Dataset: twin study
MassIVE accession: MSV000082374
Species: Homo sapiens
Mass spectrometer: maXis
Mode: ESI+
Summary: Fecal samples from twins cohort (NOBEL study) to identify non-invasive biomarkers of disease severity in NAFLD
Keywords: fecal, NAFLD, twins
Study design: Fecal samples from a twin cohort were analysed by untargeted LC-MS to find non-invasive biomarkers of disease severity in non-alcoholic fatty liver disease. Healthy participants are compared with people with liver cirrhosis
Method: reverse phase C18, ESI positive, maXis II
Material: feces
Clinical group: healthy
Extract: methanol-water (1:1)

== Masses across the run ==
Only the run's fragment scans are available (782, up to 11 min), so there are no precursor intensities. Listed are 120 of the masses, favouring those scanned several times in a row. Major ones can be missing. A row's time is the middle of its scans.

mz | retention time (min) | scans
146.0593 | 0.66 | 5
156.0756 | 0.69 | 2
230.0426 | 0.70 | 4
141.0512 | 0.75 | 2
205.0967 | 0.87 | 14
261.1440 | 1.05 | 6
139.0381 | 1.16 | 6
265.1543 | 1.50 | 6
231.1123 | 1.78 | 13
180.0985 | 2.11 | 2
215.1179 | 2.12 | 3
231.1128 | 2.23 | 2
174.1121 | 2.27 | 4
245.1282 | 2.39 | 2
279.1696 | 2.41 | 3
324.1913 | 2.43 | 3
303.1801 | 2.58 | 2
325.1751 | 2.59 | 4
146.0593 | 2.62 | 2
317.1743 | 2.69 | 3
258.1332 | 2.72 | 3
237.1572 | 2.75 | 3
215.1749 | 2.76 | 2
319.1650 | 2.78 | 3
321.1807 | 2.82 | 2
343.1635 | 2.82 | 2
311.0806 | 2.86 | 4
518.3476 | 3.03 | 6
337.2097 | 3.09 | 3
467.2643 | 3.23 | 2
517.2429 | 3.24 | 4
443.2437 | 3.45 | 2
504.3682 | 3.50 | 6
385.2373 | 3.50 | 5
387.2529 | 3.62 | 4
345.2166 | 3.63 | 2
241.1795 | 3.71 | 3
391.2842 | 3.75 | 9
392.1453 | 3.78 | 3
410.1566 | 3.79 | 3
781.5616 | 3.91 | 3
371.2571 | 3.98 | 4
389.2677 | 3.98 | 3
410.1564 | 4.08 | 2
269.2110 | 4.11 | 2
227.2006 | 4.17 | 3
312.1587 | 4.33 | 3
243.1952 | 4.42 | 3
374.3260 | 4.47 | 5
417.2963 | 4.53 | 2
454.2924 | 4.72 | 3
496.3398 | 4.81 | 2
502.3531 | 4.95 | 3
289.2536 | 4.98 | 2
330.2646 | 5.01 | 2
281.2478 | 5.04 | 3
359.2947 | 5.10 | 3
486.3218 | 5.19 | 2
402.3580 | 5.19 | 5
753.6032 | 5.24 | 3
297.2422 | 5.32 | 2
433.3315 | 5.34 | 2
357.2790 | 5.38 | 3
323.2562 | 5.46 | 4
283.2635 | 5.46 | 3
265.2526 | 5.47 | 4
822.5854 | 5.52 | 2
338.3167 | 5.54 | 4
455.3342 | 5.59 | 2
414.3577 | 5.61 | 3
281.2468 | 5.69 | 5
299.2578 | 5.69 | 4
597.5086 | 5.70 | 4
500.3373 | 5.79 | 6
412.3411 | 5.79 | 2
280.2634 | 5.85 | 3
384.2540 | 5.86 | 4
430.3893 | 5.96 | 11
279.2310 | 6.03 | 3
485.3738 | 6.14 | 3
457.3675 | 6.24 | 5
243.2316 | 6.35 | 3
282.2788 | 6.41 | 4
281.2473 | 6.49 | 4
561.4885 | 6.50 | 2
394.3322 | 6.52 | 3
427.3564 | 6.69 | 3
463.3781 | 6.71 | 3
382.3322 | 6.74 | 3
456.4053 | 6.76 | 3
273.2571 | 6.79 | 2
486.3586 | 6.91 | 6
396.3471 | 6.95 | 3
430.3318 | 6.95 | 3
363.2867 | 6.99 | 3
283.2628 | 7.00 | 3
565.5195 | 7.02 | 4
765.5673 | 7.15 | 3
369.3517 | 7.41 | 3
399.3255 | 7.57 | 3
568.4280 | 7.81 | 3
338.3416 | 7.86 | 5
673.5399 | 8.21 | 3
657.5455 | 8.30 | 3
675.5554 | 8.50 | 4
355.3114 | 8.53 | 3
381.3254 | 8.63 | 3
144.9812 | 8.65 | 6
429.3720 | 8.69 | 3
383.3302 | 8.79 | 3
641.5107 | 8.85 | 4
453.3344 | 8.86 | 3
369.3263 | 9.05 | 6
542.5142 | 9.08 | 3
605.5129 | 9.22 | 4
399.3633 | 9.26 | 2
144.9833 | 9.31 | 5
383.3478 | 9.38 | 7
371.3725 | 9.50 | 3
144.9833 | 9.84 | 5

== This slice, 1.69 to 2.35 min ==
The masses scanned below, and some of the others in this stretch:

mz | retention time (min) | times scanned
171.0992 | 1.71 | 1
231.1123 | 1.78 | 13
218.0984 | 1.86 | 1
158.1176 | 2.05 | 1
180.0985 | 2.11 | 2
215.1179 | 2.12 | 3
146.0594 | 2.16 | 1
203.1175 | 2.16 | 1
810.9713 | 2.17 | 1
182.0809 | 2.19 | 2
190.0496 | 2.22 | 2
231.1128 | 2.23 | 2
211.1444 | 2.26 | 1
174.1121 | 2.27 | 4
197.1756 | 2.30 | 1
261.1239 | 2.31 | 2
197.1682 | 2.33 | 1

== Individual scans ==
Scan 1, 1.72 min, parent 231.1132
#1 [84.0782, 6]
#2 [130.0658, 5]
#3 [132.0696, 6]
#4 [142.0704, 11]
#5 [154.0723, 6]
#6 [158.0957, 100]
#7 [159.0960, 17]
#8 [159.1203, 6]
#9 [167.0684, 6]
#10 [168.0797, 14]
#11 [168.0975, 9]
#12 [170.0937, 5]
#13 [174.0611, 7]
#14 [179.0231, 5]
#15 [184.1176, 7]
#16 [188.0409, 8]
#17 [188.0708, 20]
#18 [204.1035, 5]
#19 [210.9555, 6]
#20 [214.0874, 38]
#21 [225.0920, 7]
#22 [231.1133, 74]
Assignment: The ion is C13H15N2O2+. (p = 0.93).
Possible structures for C13H14N2O2 [M+H]+ (probability): Tetrahydroharman-3-carboxylic acid, CC1NC(C(=O)O)Cc2c1[nH]c1ccccc21 0.29; something else 0.71
Annotated peaks: m/z 231.1133 precursor; m/z 188.0708 C11H10NO2+ (C2H5N lost); m/z 168.0797 C12H10N+ (CH5NO2 lost); m/z 158.0957 C11H12N+ (C2H3NO2 lost)

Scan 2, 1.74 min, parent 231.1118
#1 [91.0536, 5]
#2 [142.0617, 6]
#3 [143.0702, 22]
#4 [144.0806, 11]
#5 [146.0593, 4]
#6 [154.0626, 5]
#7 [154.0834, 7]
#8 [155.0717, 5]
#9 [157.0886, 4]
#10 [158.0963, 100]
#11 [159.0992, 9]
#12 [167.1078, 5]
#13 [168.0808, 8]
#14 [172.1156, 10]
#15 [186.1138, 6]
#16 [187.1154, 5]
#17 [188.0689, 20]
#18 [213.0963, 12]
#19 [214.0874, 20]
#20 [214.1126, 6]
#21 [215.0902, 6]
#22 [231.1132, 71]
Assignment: Tentatively Tetrahydroharman-3-carboxylic acid, CC1NC(C(=O)O)Cc2c1[nH]c1ccccc21 (C13H14N2O2, [M+H]+). A better scan would help confirm this. (p = 0.68).
Possible structures for C13H14N2O2 [M+H]+ (probability): Tetrahydroharman-3-carboxylic acid, CC1NC(C(=O)O)Cc2c1[nH]c1ccccc21 0.68; CC1c2c([nH]c3ccccc23)CNC1C(=O)O 0.03; something else 0.29
Annotated peaks: m/z 231.1132 precursor; m/z 188.0689 C11H10NO2+ (C2H5N lost); m/z 168.0808 C12H10N+ (CH5NO2 lost); m/z 158.0963 C11H12N+ (C2H3NO2 lost); m/z 146.0593 C9H8NO+ (C4H7NO lost); m/z 144.0806 C10H10N+ (C3H5NO2 lost); m/z 91.0536 C7H7+

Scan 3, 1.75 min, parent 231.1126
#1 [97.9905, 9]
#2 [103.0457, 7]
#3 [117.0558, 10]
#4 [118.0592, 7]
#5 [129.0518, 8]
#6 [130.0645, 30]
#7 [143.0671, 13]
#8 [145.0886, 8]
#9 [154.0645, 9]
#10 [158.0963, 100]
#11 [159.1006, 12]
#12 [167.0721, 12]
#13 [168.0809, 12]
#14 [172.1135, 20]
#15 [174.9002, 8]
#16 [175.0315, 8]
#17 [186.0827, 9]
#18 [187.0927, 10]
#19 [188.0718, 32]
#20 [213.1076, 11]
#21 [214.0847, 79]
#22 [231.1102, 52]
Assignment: Neutral losses: NH3 to 214.0847. Fragments with one fitting formula: 158.0963 C11H12N+, 130.0645 C9H8N+. Possible markers: 130.0645 (indole methylene). No confident formula. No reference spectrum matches.

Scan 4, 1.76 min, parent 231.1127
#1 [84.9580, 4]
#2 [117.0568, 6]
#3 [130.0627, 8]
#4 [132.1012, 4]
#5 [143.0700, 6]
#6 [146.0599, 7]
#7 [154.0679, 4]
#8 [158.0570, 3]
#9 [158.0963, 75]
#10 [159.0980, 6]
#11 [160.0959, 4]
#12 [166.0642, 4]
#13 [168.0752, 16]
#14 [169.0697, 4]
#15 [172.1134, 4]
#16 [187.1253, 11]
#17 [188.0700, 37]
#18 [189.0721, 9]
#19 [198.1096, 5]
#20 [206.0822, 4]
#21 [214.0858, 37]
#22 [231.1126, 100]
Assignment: [M+H]+ of C13H14N2O2, probably Tetrahydroharman-3-carboxylic acid, CC1NC(C(=O)O)Cc2c1[nH]c1ccccc21. A better scan would help confirm this. (p = 0.77).
Possible structures for C13H14N2O2 [M+H]+ (probability): Tetrahydroharman-3-carboxylic acid, CC1NC(C(=O)O)Cc2c1[nH]c1ccccc21 0.77; something else 0.23
Annotated peaks: m/z 231.1126 precursor; m/z 214.0858 C13H12NO2+ (NH3 lost); m/z 188.0700 C11H10NO2+ (C2H5N lost); m/z 166.0642 C12H8N+; m/z 158.0963 C11H12N+ (C2H3NO2 lost); m/z 146.0599 C9H8NO+ (C4H7NO lost)

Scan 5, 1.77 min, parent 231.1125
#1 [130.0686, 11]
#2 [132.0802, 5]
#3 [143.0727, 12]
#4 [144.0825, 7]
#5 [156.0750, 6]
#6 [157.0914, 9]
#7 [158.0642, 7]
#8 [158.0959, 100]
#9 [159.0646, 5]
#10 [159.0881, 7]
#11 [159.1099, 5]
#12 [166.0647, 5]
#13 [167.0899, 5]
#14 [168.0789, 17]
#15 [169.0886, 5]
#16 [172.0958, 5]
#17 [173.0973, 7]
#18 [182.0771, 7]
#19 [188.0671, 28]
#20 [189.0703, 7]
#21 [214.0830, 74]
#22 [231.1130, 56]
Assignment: The ion is C13H15N2O2+. A better scan would help confirm this.

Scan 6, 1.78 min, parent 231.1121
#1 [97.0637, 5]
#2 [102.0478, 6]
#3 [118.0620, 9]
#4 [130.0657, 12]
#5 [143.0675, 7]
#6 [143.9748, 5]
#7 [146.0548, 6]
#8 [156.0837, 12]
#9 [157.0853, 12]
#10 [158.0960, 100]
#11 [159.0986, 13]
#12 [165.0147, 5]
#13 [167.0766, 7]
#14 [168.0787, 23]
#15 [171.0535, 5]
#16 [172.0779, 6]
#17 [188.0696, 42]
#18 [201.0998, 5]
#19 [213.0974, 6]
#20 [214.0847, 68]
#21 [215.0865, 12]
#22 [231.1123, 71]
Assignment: [M+H]+ of C13H14N2O2, probably Tetrahydroharman-3-carboxylic acid, CC1NC(C(=O)O)Cc2c1[nH]c1ccccc21. (p = 0.80). Likely class: Harmala alkaloids. A better scan would help confirm this.
Possible structures for C13H14N2O2 [M+H]+ (probability): Tetrahydroharman-3-carboxylic acid, CC1NC(C(=O)O)Cc2c1[nH]c1ccccc21 0.80; something else 0.20
Annotated peaks: m/z 231.1123 precursor; m/z 214.0847 C13H12NO2+ (NH3 lost); m/z 188.0696 C11H10NO2+ (C2H5N lost); m/z 158.0960 C11H12N+ (C2H3NO2 lost); m/z 97.0637 C6H9O+

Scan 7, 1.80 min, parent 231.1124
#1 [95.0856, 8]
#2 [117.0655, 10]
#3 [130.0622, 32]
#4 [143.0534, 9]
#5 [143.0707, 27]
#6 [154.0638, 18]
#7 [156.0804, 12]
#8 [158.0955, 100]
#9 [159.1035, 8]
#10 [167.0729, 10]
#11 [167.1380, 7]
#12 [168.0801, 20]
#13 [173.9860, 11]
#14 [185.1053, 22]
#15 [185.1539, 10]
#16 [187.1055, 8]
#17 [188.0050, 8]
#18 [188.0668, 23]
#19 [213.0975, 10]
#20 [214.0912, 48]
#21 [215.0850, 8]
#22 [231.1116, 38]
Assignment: The ion is C13H15N2O2+. A better scan would help confirm this.

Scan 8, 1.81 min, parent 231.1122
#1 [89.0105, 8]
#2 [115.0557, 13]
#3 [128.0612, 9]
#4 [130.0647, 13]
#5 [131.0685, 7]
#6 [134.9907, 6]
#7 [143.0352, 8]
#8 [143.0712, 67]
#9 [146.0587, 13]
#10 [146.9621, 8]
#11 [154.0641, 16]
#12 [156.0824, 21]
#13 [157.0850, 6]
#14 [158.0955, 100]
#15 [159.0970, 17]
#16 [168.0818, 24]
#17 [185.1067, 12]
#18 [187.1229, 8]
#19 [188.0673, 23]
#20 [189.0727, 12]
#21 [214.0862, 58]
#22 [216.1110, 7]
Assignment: [M+H]+ of C13H14N2O2, probably Tetrahydroharman-3-carboxylic acid, CC1NC(C(=O)O)Cc2c1[nH]c1ccccc21. A better scan would help confirm this. (p = 0.80).
Possible structures for C13H14N2O2 [M+H]+ (probability): Tetrahydroharman-3-carboxylic acid, CC1NC(C(=O)O)Cc2c1[nH]c1ccccc21 0.80; something else 0.20
Annotated peaks: m/z 214.0862 C13H12NO2+ (NH3 lost); m/z 187.1229 C12H15N2+ (CO2 lost); m/z 185.1067 C12H13N2+ (CH2O2 lost); m/z 158.0955 C11H12N+ (C2H3NO2 lost); m/z 154.0641 C11H8N+ (C2H7NO2 lost); m/z 146.0587 C9H8NO+ (C4H7NO lost); m/z 130.0647 C9H8N+ indolylmethyl (quinolinium)

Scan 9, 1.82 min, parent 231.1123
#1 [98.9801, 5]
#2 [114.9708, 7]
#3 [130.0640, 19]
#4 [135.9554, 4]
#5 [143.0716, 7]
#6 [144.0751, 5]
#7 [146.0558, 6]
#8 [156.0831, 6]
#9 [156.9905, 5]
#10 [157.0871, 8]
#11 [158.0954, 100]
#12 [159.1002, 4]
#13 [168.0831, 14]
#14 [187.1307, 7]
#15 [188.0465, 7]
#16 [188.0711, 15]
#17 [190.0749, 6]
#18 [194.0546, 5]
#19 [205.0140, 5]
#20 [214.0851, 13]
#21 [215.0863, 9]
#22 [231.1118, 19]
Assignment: [M+H]+ of C13H14N2O2, probably Tetrahydroharman-3-carboxylic acid, CC1NC(C(=O)O)Cc2c1[nH]c1ccccc21. A better scan would help confirm this. (p = 0.80).
Possible structures for C13H14N2O2 [M+H]+ (probability): Tetrahydroharman-3-carboxylic acid, CC1NC(C(=O)O)Cc2c1[nH]c1ccccc21 0.80; something else 0.20
Annotated peaks: m/z 231.1118 precursor; m/z 214.0851 C13H12NO2+ (NH3 lost); m/z 158.0954 C11H12N+ (C2H3NO2 lost); m/z 130.0640 C9H8N+ indolylmethyl (quinolinium)

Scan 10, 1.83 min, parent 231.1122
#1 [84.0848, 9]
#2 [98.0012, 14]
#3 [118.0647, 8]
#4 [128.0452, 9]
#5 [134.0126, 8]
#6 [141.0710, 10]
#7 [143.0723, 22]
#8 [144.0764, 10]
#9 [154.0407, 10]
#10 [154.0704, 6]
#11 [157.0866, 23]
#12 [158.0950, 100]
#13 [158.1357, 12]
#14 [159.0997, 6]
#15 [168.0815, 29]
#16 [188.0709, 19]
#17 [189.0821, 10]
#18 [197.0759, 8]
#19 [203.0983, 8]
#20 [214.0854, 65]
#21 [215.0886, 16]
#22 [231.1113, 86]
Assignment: Likely formula C13H14N2O2 ([M+H]+, ion C13H15N2O2+). A better scan would help confirm this. (p = 0.83).
Possible structures for C13H14N2O2 [M+H]+ (probability): Tetrahydroharman-3-carboxylic acid, CC1NC(C(=O)O)Cc2c1[nH]c1ccccc21 0.20; something else 0.80
Annotated peaks: m/z 231.1113 precursor; m/z 214.0854 C13H12NO2+ (NH3 lost); m/z 158.0950 C11H12N+ (C2H3NO2 lost); m/z 143.0723 C10H9N+•; m/z 118.0647 C8H8N+

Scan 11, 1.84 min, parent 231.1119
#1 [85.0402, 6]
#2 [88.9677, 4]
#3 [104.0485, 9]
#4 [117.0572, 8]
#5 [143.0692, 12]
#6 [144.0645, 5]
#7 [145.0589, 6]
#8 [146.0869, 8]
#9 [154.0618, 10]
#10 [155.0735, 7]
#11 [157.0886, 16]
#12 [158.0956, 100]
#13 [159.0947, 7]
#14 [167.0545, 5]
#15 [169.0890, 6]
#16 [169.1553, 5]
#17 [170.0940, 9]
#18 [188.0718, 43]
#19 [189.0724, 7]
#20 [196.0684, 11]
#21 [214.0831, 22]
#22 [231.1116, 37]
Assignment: [M+H]+ of C13H14N2O2, probably Tetrahydroharman-3-carboxylic acid, CC1NC(C(=O)O)Cc2c1[nH]c1ccccc21. A better scan would help confirm this. (p = 0.77).
Possible structures for C13H14N2O2 [M+H]+ (probability): Tetrahydroharman-3-carboxylic acid, CC1NC(C(=O)O)Cc2c1[nH]c1ccccc21 0.77; something else 0.23
Annotated peaks: m/z 231.1116 precursor; m/z 158.0956 C11H12N+ (C2H3NO2 lost); m/z 157.0886 C11H11N+•; m/z 104.0485 C7H6N+; m/z 85.0402 C3H5N2O+

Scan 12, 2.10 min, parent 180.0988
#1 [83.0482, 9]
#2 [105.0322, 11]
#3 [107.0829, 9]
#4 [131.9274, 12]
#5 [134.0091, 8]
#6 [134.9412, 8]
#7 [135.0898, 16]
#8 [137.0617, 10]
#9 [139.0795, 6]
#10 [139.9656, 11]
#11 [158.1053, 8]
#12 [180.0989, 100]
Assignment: Ion formula probably C8H15NNaO2+. Another ion of the same compound would help confirm this.

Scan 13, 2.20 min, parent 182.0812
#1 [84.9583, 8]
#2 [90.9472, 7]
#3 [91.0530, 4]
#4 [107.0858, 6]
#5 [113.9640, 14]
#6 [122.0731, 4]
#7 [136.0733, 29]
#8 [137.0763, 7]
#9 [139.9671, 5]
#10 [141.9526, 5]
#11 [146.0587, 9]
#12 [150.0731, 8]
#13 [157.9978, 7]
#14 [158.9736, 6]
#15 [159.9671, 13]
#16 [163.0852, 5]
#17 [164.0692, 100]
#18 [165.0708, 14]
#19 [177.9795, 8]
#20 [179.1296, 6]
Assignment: Likely formula C9H11NO3 ([M+H]+, ion C9H12NO3+). A better scan would help confirm this. (p = 0.91).
Annotated peaks: m/z 164.0692 C9H10NO2+ (H2O lost); m/z 146.0587 C9H8NO+ (2 H2O lost); m/z 107.0858 C8H11+ (CHNO3 lost); m/z 91.0530 C7H7+ (C2H5NO3 lost)

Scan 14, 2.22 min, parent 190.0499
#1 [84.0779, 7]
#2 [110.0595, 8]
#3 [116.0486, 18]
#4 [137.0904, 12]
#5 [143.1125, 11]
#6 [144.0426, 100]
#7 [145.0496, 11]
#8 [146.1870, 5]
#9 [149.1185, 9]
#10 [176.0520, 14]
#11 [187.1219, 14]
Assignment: Likely formula C10H7NO3 ([M+H]+, ion C10H8NO3+).

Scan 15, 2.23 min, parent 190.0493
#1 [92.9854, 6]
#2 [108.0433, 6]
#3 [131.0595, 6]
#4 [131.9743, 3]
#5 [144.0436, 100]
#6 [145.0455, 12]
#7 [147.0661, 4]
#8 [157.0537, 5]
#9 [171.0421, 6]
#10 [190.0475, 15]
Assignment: Likely formula C10H7NO3 ([M+H]+, ion C10H8NO3+). (p = 0.99).
Possible structures for C10H7NO3 [M+H]+ (probability): Kynurenic acid, O=C(O)c1cc(=O)c2ccccc2[nH]1 0.30; 8-hydroxy-2-quinolinecarboxylic acid, O=C(O)c1ccc2cccc(O)c2n1 0.04; 3-Indoleglyoxylic acid, O=C(O)C(=O)c1c[nH]c2ccccc12 0.04; something else 0.62
Annotated peaks: m/z 190.0475 precursor; m/z 144.0436 C9H6NO+ (CH2O2 lost); m/z 108.0433 C6H6NO+ (C4H2O2 lost)

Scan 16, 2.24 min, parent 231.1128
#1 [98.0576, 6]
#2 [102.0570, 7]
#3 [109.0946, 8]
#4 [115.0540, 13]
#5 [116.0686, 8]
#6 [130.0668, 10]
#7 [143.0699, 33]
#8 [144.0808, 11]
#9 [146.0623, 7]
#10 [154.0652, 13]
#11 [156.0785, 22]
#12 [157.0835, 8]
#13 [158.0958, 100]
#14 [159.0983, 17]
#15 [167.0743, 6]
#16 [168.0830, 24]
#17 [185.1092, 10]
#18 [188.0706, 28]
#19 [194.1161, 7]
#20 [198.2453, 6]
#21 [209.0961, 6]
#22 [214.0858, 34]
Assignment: [M+H]+ of C13H14N2O2, probably Tetrahydroharman-3-carboxylic acid, CC1NC(C(=O)O)Cc2c1[nH]c1ccccc21. (p = 0.79). Likely class: Harmala alkaloids. A better scan would help confirm this.
Possible structures for C13H14N2O2 [M+H]+ (probability): Tetrahydroharman-3-carboxylic acid, CC1NC(C(=O)O)Cc2c1[nH]c1ccccc21 0.79; something else 0.21
Annotated peaks: m/z 214.0858 C13H12NO2+ (NH3 lost); m/z 188.0706 C11H10NO2+ (C2H5N lost); m/z 158.0958 C11H12N+ (C2H3NO2 lost); m/z 154.0652 C11H8N+ (C2H7NO2 lost); m/z 144.0808 C10H10N+ (C3H5NO2 lost); m/z 115.0540 C9H7+

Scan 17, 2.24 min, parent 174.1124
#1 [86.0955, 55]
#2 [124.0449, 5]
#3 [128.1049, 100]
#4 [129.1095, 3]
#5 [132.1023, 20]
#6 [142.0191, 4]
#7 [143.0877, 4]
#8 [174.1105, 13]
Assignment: The ion is C8H16NO3+. A better scan would help confirm this.

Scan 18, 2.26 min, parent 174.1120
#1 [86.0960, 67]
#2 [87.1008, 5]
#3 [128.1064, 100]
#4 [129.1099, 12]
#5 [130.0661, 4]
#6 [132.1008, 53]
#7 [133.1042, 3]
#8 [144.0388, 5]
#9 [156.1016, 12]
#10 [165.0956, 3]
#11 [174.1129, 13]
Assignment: Putatively N-acetyl-l-leucine (C8H15NO3, [M+H]+): CC(=O)NC(CC(C)C)C(=O)O Stereochemistry is not determined.
Annotated peaks: m/z 174.1129 precursor; m/z 156.1016 C8H14NO2+ (H2O lost); m/z 132.1008 C6H14NO2+ (C2H2O lost); m/z 128.1064 C7H14NO+ (CH2O2 lost); m/z 86.0960 C5H12N+ (C3H4O3 lost)

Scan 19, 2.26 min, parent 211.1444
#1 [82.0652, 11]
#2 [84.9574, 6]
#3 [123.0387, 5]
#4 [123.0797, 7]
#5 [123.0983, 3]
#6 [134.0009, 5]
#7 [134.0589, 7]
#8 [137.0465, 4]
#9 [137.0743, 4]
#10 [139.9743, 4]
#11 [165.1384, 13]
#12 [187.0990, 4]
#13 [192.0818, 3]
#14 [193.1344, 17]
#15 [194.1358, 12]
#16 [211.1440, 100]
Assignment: Ion formula probably C11H19N2O2+. The call may need more than this one scan.

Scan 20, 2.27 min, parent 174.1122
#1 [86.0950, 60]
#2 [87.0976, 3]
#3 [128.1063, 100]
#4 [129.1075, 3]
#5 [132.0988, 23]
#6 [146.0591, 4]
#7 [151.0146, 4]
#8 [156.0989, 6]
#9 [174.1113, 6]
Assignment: Putatively N-acetyl-l-leucine (C8H15NO3, [M+H]+): OC(=O)C(CC(C)C)NC(C)=O The isomer N-Acetyl-D-allo-isoleucine (CCC(C)C(NC(C)=O)C(=O)O) fits about as well.
Annotated peaks: m/z 174.1113 precursor; m/z 128.1063 C7H14NO+ (CH2O2 lost)

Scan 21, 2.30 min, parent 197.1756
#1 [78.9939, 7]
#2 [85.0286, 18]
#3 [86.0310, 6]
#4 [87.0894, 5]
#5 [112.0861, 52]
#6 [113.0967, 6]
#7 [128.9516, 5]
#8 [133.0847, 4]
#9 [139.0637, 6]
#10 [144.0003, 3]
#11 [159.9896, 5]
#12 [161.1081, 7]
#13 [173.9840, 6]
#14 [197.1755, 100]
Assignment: Fragments with one fitting formula: 112.0861 C5H10N3+. No confident formula. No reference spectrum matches.

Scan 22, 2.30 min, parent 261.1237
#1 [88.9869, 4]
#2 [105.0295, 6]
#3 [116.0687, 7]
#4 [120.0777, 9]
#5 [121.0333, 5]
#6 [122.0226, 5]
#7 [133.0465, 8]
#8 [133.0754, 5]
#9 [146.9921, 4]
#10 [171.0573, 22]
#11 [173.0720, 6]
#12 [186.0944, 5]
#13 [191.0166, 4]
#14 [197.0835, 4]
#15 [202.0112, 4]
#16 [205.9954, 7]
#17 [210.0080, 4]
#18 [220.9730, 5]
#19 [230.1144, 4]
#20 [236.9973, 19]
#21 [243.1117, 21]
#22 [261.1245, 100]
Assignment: Neutral losses: H2O to 243.1117. Fragments with one fitting formula: 133.0754 C8H9N2+. No confident formula. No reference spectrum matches.

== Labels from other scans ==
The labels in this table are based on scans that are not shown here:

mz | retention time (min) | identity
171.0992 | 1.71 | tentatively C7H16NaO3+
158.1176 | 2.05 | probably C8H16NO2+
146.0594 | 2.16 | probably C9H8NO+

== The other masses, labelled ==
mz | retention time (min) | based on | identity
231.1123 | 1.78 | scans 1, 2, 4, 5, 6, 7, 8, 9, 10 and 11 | likely Tetrahydroharman-3-carboxylic acid, C13H14N2O2 [M+H]+
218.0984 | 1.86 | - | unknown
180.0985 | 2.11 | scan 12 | tentatively C8H15NNaO2+
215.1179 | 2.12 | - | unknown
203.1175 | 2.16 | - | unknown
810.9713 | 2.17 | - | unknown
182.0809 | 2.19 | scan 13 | probably C9H11NO3 [M+H]+
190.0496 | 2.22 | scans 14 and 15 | probably C10H7NO3 [M+H]+
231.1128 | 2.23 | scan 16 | likely Tetrahydroharman-3-carboxylic acid, C13H14N2O2 [M+H]+
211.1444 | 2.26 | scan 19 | tentatively C11H19N2O2+
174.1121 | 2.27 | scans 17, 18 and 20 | putatively N-acetyl-l-leucine or an isomer, C8H15NO3 [M+H]+
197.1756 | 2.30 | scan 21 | unknown
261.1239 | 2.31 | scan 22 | unknown
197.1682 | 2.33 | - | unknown